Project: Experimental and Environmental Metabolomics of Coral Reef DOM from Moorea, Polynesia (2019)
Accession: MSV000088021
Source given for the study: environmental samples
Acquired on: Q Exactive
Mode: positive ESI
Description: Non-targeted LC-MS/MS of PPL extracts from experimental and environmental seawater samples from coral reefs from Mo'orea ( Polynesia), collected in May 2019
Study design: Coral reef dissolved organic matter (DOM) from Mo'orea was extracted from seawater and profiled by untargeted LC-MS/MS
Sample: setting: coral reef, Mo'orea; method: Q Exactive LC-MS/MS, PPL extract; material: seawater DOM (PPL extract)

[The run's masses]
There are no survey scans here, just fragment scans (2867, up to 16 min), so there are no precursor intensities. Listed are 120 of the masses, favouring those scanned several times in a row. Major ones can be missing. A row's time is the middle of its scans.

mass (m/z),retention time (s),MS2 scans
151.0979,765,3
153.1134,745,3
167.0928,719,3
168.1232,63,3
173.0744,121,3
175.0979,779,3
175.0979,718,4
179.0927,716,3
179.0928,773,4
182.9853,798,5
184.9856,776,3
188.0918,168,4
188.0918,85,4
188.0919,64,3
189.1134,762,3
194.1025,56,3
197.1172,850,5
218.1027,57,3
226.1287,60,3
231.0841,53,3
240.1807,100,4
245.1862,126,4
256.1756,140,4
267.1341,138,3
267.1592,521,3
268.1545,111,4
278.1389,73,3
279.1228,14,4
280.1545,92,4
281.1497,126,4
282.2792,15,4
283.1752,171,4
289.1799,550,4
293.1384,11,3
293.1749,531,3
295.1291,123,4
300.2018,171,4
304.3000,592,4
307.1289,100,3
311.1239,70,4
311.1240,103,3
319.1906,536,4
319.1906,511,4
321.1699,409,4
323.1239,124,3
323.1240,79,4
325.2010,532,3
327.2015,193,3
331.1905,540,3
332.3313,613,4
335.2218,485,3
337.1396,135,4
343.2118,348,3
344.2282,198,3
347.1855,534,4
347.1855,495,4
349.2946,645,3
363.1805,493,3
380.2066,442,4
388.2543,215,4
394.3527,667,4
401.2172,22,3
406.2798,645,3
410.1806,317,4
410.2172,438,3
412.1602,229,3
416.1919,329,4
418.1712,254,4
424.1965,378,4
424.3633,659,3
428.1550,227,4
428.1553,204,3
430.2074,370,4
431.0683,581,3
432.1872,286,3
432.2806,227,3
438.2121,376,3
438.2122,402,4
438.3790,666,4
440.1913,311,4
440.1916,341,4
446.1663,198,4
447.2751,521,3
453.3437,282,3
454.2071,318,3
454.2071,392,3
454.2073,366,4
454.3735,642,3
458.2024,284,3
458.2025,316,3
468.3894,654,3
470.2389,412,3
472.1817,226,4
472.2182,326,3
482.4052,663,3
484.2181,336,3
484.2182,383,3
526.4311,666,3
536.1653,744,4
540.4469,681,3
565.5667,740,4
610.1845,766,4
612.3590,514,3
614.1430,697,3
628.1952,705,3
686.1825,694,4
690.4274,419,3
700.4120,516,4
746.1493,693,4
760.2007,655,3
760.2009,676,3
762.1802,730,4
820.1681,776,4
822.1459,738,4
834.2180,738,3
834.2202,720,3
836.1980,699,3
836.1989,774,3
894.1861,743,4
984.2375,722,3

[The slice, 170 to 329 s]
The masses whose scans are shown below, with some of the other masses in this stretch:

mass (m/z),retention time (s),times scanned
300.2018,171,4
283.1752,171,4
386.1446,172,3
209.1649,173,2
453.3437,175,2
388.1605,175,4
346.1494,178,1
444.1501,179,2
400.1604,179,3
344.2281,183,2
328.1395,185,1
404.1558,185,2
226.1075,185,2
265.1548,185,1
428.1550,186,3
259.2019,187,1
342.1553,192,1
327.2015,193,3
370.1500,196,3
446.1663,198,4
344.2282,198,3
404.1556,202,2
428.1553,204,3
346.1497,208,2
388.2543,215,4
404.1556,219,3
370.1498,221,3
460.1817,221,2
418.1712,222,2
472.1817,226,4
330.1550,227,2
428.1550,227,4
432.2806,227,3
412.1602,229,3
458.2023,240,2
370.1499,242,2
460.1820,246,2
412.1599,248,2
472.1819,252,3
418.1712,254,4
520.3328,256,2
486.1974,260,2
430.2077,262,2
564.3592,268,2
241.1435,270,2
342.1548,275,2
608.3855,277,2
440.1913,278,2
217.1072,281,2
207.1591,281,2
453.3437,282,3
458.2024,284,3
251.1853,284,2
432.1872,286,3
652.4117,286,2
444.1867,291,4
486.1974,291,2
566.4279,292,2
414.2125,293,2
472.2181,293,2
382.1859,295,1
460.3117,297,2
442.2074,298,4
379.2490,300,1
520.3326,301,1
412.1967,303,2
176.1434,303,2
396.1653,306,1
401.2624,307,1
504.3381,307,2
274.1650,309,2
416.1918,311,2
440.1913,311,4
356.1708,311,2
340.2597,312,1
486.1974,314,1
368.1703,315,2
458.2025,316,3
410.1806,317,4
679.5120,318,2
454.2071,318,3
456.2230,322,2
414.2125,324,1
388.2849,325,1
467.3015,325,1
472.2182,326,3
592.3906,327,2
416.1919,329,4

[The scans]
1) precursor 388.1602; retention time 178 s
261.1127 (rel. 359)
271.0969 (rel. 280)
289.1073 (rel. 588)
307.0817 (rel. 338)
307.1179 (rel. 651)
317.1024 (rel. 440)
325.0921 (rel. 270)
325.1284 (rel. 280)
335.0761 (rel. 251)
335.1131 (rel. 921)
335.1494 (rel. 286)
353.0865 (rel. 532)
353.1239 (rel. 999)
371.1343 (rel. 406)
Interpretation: Likely formula C17H22O9 ([M+NH4]+, ion C17H26NO9+). Confidence 0.99.

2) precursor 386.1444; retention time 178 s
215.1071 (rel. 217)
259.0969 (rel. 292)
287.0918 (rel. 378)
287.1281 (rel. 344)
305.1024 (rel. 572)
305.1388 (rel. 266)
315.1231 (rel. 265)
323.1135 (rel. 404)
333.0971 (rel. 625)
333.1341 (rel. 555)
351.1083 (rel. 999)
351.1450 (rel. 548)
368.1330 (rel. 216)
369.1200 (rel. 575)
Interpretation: Fragments: 351.1083 C17H19O8+, 333.0971 C17H17O7+. Likely formula C17H20O9 ([M+NH4]+, ion C17H24NO9+). Confidence 0.95.

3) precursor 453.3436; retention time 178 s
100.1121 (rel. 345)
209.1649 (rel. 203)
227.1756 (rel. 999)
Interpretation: Assigned ions: 227.1756 C12H23N2O2+, 209.1649 C12H21N2O+, 100.1121 C6H14N+. The ion is C24H45N4O4+. Confidence 0.91.

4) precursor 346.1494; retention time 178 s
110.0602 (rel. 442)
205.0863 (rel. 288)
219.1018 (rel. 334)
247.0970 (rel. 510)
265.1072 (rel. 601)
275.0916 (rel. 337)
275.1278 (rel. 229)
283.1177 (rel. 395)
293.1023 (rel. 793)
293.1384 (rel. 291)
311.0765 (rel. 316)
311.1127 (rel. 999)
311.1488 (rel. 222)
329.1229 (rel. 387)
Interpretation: The ion is C15H24NO8+. Confidence 1.00.

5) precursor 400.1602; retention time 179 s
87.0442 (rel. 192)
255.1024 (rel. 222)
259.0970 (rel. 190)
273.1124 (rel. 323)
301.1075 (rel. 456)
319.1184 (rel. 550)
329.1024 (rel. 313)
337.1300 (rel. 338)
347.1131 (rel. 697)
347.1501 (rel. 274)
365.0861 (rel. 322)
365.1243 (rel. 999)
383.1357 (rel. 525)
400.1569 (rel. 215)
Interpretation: Assigned ions: 365.1243 C18H21O8+, 347.1131 C18H19O7+, 319.1184 C17H19O6+, 301.1075 C17H17O5+. Likely formula C18H22O9 ([M+NH4]+, ion C18H26NO9+). Confidence 0.98.

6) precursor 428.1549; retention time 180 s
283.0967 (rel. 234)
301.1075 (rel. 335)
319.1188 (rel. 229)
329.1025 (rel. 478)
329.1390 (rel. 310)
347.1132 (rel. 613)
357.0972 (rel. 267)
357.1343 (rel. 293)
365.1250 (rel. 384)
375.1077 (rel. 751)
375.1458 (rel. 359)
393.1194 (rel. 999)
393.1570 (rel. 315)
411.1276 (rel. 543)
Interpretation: Peaks explained: 393.1194 C19H21O9+, 375.1077 C19H19O8+. Likely formula C19H22O10 ([M+NH4]+, ion C19H26NO10+). Confidence 0.90.

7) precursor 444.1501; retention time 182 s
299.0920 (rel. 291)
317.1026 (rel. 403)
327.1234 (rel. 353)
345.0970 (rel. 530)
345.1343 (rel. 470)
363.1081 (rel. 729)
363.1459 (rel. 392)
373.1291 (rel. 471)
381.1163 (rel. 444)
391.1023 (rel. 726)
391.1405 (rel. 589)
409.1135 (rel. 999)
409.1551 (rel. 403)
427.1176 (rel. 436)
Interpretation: Fragments: 409.1135 C19H21O10+, 363.1081 C18H19O8+. The ion is C19H26NO11+. Confidence 1.00.

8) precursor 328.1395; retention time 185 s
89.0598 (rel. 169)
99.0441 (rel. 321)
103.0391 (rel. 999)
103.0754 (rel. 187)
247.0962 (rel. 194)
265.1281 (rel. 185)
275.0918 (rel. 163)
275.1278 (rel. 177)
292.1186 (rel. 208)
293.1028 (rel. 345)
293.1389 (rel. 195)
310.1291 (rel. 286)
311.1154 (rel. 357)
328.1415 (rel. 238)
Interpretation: Assigned product ions: 310.1291 C15H20NO6+, 293.1028 C15H17O6+, 292.1186 C15H18NO5+, 247.0962 C14H15O4+, 103.0391 C4H7O3+, 99.0441 C5H7O2+. The ion is C15H22NO7+. Confidence 1.00.

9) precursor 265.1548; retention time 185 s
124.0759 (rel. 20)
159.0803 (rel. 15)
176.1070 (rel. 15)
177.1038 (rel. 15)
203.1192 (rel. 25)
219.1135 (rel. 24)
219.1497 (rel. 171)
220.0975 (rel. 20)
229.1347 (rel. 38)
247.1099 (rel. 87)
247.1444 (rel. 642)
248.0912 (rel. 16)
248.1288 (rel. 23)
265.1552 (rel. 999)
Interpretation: Fragment formulas: 247.1444 C14H19N2O2+, 229.1347 C14H17N2O+, 219.1497 C13H19N2O+. The ion is C14H21N2O3+. Confidence 1.00.

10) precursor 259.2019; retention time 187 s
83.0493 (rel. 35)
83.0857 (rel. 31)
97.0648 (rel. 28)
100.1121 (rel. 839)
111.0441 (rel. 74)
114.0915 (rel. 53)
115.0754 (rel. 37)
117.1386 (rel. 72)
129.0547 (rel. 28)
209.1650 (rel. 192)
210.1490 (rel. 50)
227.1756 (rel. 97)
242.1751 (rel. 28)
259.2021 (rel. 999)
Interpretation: Fragment formulas: 227.1756 C12H23N2O2+, 209.1650 C12H21N2O+, 111.0441 C6H7O2+, 100.1121 C6H14N+. Likely formula C13H26N2O3 ([M+H]+, ion C13H27N2O3+). Confidence 0.98. Class: Fatty Acyls.
Candidates for C13H26N2O3 [M+H]+, with the chance of each: 45% methyl 6-(6-aminohexylamino)-6-oxohexanoate, COC(=O)CCCCC(=O)NCCCCCCN | 18% 7-(6-aminohexylamino)-7-oxoheptanoic acid, NCCCCCCNC(=O)CCCCCC(=O)O | 37% something else

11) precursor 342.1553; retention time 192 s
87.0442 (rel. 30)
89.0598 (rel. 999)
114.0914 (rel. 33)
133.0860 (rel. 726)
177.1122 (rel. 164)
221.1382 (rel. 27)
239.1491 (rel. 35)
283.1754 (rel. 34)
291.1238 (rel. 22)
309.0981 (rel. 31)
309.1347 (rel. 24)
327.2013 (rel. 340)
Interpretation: Fragment formulas: 177.1122 C8H17O4+, 133.0860 C6H13O3+, 89.0598 C4H9O2+. The ion is C16H24NO7+. Confidence 0.91.

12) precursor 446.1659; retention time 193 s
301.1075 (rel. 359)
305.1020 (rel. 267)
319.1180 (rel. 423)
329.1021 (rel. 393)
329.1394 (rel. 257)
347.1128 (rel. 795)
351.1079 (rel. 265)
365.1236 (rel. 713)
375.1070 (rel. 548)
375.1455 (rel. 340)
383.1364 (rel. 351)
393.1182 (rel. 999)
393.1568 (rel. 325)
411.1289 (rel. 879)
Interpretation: Peaks explained: 411.1289 C19H23O10+, 393.1182 C19H21O9+, 347.1128 C18H19O7+. Likely formula C19H24O11 ([M+NH4]+, ion C19H28NO11+). Confidence 0.90.

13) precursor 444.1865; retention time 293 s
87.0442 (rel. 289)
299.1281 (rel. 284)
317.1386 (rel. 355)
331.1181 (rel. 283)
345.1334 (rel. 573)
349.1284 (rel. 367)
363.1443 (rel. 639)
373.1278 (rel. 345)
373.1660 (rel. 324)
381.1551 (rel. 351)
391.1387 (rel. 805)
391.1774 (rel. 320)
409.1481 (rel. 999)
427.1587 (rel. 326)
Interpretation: Fragment formulas: 391.1387 C20H23O8+, 363.1443 C19H23O7+, 349.1284 C18H21O7+, 345.1334 C19H21O6+. Likely formula C20H26O10 ([M+NH4]+, ion C20H30NO10+). Confidence 0.97.

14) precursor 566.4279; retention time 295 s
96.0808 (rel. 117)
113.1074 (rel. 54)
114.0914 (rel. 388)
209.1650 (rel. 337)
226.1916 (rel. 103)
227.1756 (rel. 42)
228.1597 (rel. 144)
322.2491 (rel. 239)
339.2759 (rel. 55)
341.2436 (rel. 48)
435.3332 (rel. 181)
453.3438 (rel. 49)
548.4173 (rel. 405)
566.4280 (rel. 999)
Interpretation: Mass differences fit H2O to 548.4173. Fragment formulas: 548.4173 C30H54N5O4+, 435.3332 C24H43N4O3+, 322.2491 C18H32N3O2+, 228.1597 C12H22NO3+, 209.1650 C12H21N2O+, 114.0914 C6H12NO+. Tentatively O=C1CCCCCNC(=O)CCCCCNC(=O)CCCCCNC(=O)CCCCCNC(=O)CCCCCN1 (C30H55N5O5, [M+H]+). Confidence 0.58.
Candidates for C30H55N5O5 [M+H]+, with the chance of each: 58% O=C1CCCCCNC(=O)CCCCCNC(=O)CCCCCNC(=O)CCCCCNC(=O)CCCCCN1 | 42% something else

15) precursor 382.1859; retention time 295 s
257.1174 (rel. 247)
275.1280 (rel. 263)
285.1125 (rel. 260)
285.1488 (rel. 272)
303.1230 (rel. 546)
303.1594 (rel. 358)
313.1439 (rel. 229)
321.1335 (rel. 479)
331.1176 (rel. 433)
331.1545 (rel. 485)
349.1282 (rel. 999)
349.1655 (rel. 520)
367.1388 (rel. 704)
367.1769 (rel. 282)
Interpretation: Tentative composition C19H28NO7+. Confidence 0.85.

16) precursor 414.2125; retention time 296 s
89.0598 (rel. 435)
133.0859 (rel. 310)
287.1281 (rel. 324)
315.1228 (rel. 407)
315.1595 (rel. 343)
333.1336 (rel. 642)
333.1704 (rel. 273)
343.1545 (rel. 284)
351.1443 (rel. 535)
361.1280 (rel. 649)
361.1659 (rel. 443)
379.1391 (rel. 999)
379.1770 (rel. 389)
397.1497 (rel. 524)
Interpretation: Assigned product ions: 361.1659 C20H25O6+, 351.1443 C18H23O7+, 333.1336 C18H21O6+, 89.0598 C4H9O2+. Likely formula C20H28O8 ([M+NH4]+, ion C20H32NO8+). Confidence 0.97.

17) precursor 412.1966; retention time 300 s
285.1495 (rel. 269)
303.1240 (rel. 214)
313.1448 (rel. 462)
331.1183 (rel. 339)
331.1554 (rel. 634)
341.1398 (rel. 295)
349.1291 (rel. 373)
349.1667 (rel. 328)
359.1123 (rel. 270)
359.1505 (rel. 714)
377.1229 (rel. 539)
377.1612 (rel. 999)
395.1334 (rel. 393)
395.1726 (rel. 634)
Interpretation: Fragments: 349.1291 C18H21O7+, 331.1183 C18H19O6+. Likely formula C20H26O8 ([M+NH4]+, ion C20H30NO8+).

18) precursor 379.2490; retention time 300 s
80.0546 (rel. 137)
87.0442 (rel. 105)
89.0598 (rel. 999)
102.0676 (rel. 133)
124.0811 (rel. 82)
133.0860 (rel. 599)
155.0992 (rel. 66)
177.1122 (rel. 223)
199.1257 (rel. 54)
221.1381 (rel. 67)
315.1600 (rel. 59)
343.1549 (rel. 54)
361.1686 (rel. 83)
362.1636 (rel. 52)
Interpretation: Tentative composition C22H35O5+. Confidence 0.74.

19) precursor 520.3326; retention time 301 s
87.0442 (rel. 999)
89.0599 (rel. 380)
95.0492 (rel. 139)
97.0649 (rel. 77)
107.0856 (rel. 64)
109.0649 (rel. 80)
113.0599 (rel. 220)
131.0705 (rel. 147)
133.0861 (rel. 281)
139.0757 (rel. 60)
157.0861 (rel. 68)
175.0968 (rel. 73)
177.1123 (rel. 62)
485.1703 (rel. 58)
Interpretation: Fragment formulas: 133.0861 C6H13O3+, 113.0599 C6H9O2+, 89.0599 C4H9O2+, 87.0442 C4H7O2+. Tentatively undecaethylene glycol, OCCOCCOCCOCCOCCOCCOCCOCCOCCOCCOCCO (C22H46O12, [M+NH4]+). Confidence 0.66. Class: Organooxygen compounds.
Candidates for C22H46O12 [M+NH4]+, with the chance of each: 66% undecaethylene glycol, OCCOCCOCCOCCOCCOCCOCCOCCOCCOCCOCCO | 34% something else

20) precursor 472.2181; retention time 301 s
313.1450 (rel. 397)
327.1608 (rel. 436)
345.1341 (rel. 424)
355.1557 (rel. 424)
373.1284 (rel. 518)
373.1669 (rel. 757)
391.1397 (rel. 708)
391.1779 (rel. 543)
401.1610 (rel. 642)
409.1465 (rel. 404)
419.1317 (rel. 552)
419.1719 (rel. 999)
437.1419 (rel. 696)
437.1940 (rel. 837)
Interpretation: The ion is C22H34NO10+. This scan alone may not settle the call.

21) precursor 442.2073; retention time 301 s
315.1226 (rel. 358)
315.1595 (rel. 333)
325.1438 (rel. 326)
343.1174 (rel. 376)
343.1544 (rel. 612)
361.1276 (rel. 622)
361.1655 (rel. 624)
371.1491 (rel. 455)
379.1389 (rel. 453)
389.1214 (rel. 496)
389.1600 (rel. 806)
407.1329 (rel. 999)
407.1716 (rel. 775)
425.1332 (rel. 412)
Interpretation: Mass differences fit H2O + NH3 to 407.1716. Assigned product ions: 407.1716 C21H27O8+, 389.1600 C21H25O7+, 371.1491 C21H23O6+, 361.1655 C20H25O6+, 361.1276 C19H21O7+, 343.1544 C20H23O5+. Likely formula C21H28O9 ([M+NH4]+, ion C21H32NO9+). Confidence 0.92.

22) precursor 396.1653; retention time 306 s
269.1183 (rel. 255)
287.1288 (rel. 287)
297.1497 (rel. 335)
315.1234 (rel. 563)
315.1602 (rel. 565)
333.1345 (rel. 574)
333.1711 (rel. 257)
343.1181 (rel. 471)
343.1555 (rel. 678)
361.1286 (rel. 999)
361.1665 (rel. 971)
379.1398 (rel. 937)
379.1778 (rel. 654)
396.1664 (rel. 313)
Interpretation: Mass differences fit NH3 to 379.1398, H2O + NH3 to 361.1286. Likely formula C19H22O8 ([M+NH4]+, ion C19H26NO8+). Confidence 0.90.

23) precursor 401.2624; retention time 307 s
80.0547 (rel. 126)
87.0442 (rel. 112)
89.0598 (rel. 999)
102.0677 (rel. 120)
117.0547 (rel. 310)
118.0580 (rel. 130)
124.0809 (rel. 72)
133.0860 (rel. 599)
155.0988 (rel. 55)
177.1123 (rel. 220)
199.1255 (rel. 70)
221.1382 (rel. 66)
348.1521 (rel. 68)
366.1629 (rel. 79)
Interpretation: Small ions: 133.0860 C6H13O3+, 117.0547 C5H9O3+, 89.0598 C4H9O2+, 87.0442 C4H7O2+.

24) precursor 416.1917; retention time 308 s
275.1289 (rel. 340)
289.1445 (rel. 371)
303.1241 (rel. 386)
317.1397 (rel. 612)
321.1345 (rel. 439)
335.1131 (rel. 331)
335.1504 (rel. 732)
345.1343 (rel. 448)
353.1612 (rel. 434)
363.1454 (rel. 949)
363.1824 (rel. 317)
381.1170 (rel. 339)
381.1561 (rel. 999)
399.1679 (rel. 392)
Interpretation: Fragments: 345.1343 C19H21O6+, 321.1345 C17H21O6+. Likely formula C19H26O9 ([M+NH4]+, ion C19H30NO9+).

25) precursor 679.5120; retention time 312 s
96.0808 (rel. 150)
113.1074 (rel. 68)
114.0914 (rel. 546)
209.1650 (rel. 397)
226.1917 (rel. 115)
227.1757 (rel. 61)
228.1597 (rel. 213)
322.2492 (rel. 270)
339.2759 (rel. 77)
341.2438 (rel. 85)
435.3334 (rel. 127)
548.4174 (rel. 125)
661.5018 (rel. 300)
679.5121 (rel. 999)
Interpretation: Mass differences fit H2O to 661.5018. Tentative composition C36H67N6O6+. This scan alone may not settle the call. Confidence 0.79.

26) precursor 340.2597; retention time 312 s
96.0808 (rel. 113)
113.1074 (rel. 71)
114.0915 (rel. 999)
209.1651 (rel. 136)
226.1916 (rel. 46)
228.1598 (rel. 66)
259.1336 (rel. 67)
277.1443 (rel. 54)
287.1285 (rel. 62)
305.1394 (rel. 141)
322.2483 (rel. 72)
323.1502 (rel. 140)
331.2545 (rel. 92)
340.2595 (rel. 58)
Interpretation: Assigned ions: 322.2483 C18H32N3O2+, 228.1598 C12H22NO3+, 209.1651 C12H21N2O+, 114.0915 C6H12NO+, 113.1074 C6H13N2+, 96.0808 C6H10N+. Likely formula C18H33N3O3 ([M+H]+, ion C18H34N3O3+). Confidence 0.88.
Candidates for C18H33N3O3 [M+H]+, with the chance of each: 25% O=C1CCCCCNC(=O)CCCCCNC(=O)CCCCCN1 | 75% something else

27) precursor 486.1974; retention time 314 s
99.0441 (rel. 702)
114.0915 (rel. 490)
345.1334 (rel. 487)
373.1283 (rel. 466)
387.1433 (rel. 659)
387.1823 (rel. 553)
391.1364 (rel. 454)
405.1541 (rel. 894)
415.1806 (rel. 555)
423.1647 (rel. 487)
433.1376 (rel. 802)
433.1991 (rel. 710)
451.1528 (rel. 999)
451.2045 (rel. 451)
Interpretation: Assigned ions: 405.1541 C21H25O8+, 99.0441 C5H7O2+. The ion is C22H32NO11+. Confidence 0.99.

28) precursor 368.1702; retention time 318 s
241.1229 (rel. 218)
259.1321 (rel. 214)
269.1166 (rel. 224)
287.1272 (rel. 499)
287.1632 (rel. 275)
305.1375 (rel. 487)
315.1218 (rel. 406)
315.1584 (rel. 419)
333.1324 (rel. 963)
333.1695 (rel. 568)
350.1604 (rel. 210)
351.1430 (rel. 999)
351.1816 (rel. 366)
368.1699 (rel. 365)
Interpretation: Mass differences fit NH3 to 351.1430, H2O to 350.1604, H2O + NH3 to 333.1324. Fragment formulas: 287.1272 C17H19O4+, 269.1166 C17H17O3+, 241.1229 C16H17O2+. The ion is C18H26NO7+.

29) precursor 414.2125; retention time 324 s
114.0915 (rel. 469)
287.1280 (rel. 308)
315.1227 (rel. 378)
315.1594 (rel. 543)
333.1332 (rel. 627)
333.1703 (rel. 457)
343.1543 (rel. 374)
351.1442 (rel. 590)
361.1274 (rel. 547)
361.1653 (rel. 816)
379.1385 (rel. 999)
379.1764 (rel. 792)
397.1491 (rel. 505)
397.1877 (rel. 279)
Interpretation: Mass differences fit H2O + NH3 to 379.1764. Peaks explained: 379.1764 C20H27O7+, 361.1653 C20H25O6+, 351.1442 C18H23O7+, 333.1332 C18H21O6+. The ion is C20H32NO8+. Confidence 0.98.

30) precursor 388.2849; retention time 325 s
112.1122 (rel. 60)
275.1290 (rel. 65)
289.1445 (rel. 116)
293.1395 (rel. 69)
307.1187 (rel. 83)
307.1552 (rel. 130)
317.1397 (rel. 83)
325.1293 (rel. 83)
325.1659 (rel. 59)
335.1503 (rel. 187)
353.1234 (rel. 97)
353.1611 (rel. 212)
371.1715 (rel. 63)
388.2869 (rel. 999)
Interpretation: Small ions: 112.1122 C7H14N+.

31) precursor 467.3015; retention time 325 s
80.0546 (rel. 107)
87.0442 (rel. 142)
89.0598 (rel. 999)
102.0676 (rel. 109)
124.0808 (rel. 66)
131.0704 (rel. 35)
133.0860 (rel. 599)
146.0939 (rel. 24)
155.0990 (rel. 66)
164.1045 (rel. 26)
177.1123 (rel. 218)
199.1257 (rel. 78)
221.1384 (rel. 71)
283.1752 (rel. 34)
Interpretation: Small ions: 133.0860 C6H13O3+, 89.0598 C4H9O2+, 87.0442 C4H7O2+. Ranked ion formulas (unconfirmed): C26H43O7+, score 0.09.

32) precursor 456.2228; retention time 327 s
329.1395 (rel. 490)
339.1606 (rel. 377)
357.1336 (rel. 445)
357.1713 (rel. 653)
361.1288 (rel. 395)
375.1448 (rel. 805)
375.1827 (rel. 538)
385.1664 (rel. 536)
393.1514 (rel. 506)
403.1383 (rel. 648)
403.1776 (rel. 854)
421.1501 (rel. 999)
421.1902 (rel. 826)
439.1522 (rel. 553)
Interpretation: Fragment formulas: 375.1448 C20H23O7+, 357.1336 C20H21O6+, 329.1395 C19H21O5+. Likely formula C22H30O9 ([M+NH4]+, ion C22H34NO9+).

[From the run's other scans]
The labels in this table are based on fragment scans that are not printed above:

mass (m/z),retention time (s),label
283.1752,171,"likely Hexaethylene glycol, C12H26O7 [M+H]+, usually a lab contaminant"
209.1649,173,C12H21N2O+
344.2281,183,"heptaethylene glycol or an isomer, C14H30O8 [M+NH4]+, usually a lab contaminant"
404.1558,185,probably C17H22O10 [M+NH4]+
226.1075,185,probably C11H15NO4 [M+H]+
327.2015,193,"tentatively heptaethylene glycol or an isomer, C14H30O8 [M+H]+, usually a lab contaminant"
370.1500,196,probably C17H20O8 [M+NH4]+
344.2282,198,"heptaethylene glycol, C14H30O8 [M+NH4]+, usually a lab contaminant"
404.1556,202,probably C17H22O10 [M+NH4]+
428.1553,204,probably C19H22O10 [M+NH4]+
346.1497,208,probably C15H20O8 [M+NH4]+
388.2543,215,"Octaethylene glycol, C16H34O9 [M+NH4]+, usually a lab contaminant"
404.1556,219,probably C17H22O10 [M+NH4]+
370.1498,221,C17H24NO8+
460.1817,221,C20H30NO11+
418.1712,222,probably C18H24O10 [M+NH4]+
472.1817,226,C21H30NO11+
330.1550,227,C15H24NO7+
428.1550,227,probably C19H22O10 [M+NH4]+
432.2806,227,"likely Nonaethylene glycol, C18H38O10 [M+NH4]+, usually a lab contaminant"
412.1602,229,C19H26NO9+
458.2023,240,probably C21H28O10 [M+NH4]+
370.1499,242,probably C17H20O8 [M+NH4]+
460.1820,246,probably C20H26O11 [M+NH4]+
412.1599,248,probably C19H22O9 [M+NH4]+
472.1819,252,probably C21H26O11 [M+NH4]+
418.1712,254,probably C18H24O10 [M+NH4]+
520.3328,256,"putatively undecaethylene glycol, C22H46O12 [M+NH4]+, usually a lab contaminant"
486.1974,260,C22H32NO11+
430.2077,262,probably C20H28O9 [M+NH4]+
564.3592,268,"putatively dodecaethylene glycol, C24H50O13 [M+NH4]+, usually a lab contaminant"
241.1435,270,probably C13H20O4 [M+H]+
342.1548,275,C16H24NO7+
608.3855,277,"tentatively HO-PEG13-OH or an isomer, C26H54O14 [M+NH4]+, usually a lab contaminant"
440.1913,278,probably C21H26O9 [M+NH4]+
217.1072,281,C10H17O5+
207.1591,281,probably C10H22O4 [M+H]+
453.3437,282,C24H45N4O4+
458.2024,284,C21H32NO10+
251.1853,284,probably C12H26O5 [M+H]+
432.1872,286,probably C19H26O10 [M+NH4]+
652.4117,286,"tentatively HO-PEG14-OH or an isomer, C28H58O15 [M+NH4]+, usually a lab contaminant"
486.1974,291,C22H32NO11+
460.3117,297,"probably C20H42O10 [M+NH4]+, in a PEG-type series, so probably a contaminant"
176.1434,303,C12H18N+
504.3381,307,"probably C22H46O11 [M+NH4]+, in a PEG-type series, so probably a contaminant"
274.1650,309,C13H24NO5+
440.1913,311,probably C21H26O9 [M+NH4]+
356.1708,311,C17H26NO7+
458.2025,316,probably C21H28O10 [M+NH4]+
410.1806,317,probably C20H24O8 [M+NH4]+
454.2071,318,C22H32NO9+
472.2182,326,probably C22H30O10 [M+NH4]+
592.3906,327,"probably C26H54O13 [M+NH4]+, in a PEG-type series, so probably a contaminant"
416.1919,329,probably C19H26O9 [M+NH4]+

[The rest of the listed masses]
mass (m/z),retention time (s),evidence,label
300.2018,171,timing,"probably [M+NH4]+ of the molecule that gives 283.1752 (likely Hexaethylene glycol), usually a lab contaminant"
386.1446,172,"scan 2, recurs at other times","probably C17H20O9 [M+NH4]+ (perhaps background, or a peak's tail)"
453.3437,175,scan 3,C24H45N4O4+
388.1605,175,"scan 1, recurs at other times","probably C17H22O9 [M+NH4]+ (perhaps background, or a peak's tail)"
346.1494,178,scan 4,C15H24NO8+
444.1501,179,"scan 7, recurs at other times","C19H26NO11+ (perhaps background, or a peak's tail)"
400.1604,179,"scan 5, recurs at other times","probably C18H22O9 [M+NH4]+ (perhaps background, or a peak's tail)"
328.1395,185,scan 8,C15H22NO7+
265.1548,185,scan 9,C14H21N2O3+
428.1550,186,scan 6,probably C19H22O10 [M+NH4]+
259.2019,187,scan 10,probably C13H26N2O3 [M+H]+
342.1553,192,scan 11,C16H24NO7+
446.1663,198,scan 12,probably C19H24O11 [M+NH4]+
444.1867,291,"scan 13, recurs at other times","probably C20H26O10 [M+NH4]+ (perhaps background, or a peak's tail)"
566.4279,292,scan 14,"tentatively O=C1CCCCCNC(=O)CCCCCNC(=O)CCCCCNC(=O)CCCCCNC(=O)CCCCCN1, C30H55N5O5 [M+H]+, usually a lab contaminant"
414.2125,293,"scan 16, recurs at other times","probably C20H28O8 [M+NH4]+ (perhaps background, or a peak's tail)"
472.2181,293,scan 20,probably C22H34NO10+
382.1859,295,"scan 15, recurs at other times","tentatively C19H28NO7+ (perhaps background, or a peak's tail)"
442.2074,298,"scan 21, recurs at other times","probably C21H28O9 [M+NH4]+ (perhaps background, or a peak's tail)"
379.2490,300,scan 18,tentatively C22H35O5+
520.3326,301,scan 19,"tentatively undecaethylene glycol, C22H46O12 [M+NH4]+, usually a lab contaminant"
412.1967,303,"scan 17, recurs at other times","probably C20H26O8 [M+NH4]+ (perhaps background, or a peak's tail)"
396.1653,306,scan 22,probably C19H22O8 [M+NH4]+
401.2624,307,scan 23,unassigned
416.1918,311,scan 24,probably C19H26O9 [M+NH4]+
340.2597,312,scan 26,probably C18H33N3O3 [M+H]+
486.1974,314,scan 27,C22H32NO11+
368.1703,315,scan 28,probably C18H26NO7+
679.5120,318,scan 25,tentatively C36H67N6O6+
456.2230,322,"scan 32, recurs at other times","probably C22H30O9 [M+NH4]+ (perhaps background, or a peak's tail)"
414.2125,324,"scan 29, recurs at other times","C20H32NO8+ (perhaps background, or a peak's tail)"
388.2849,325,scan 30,unassigned
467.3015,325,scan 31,unassigned

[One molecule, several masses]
- At 171 s, 2 masses probably come from one molecule, likely Hexaethylene glycol (C12H26O7), usually a lab contaminant: 283.1752 [M+H]+ and 300.2018 [M+NH4]+.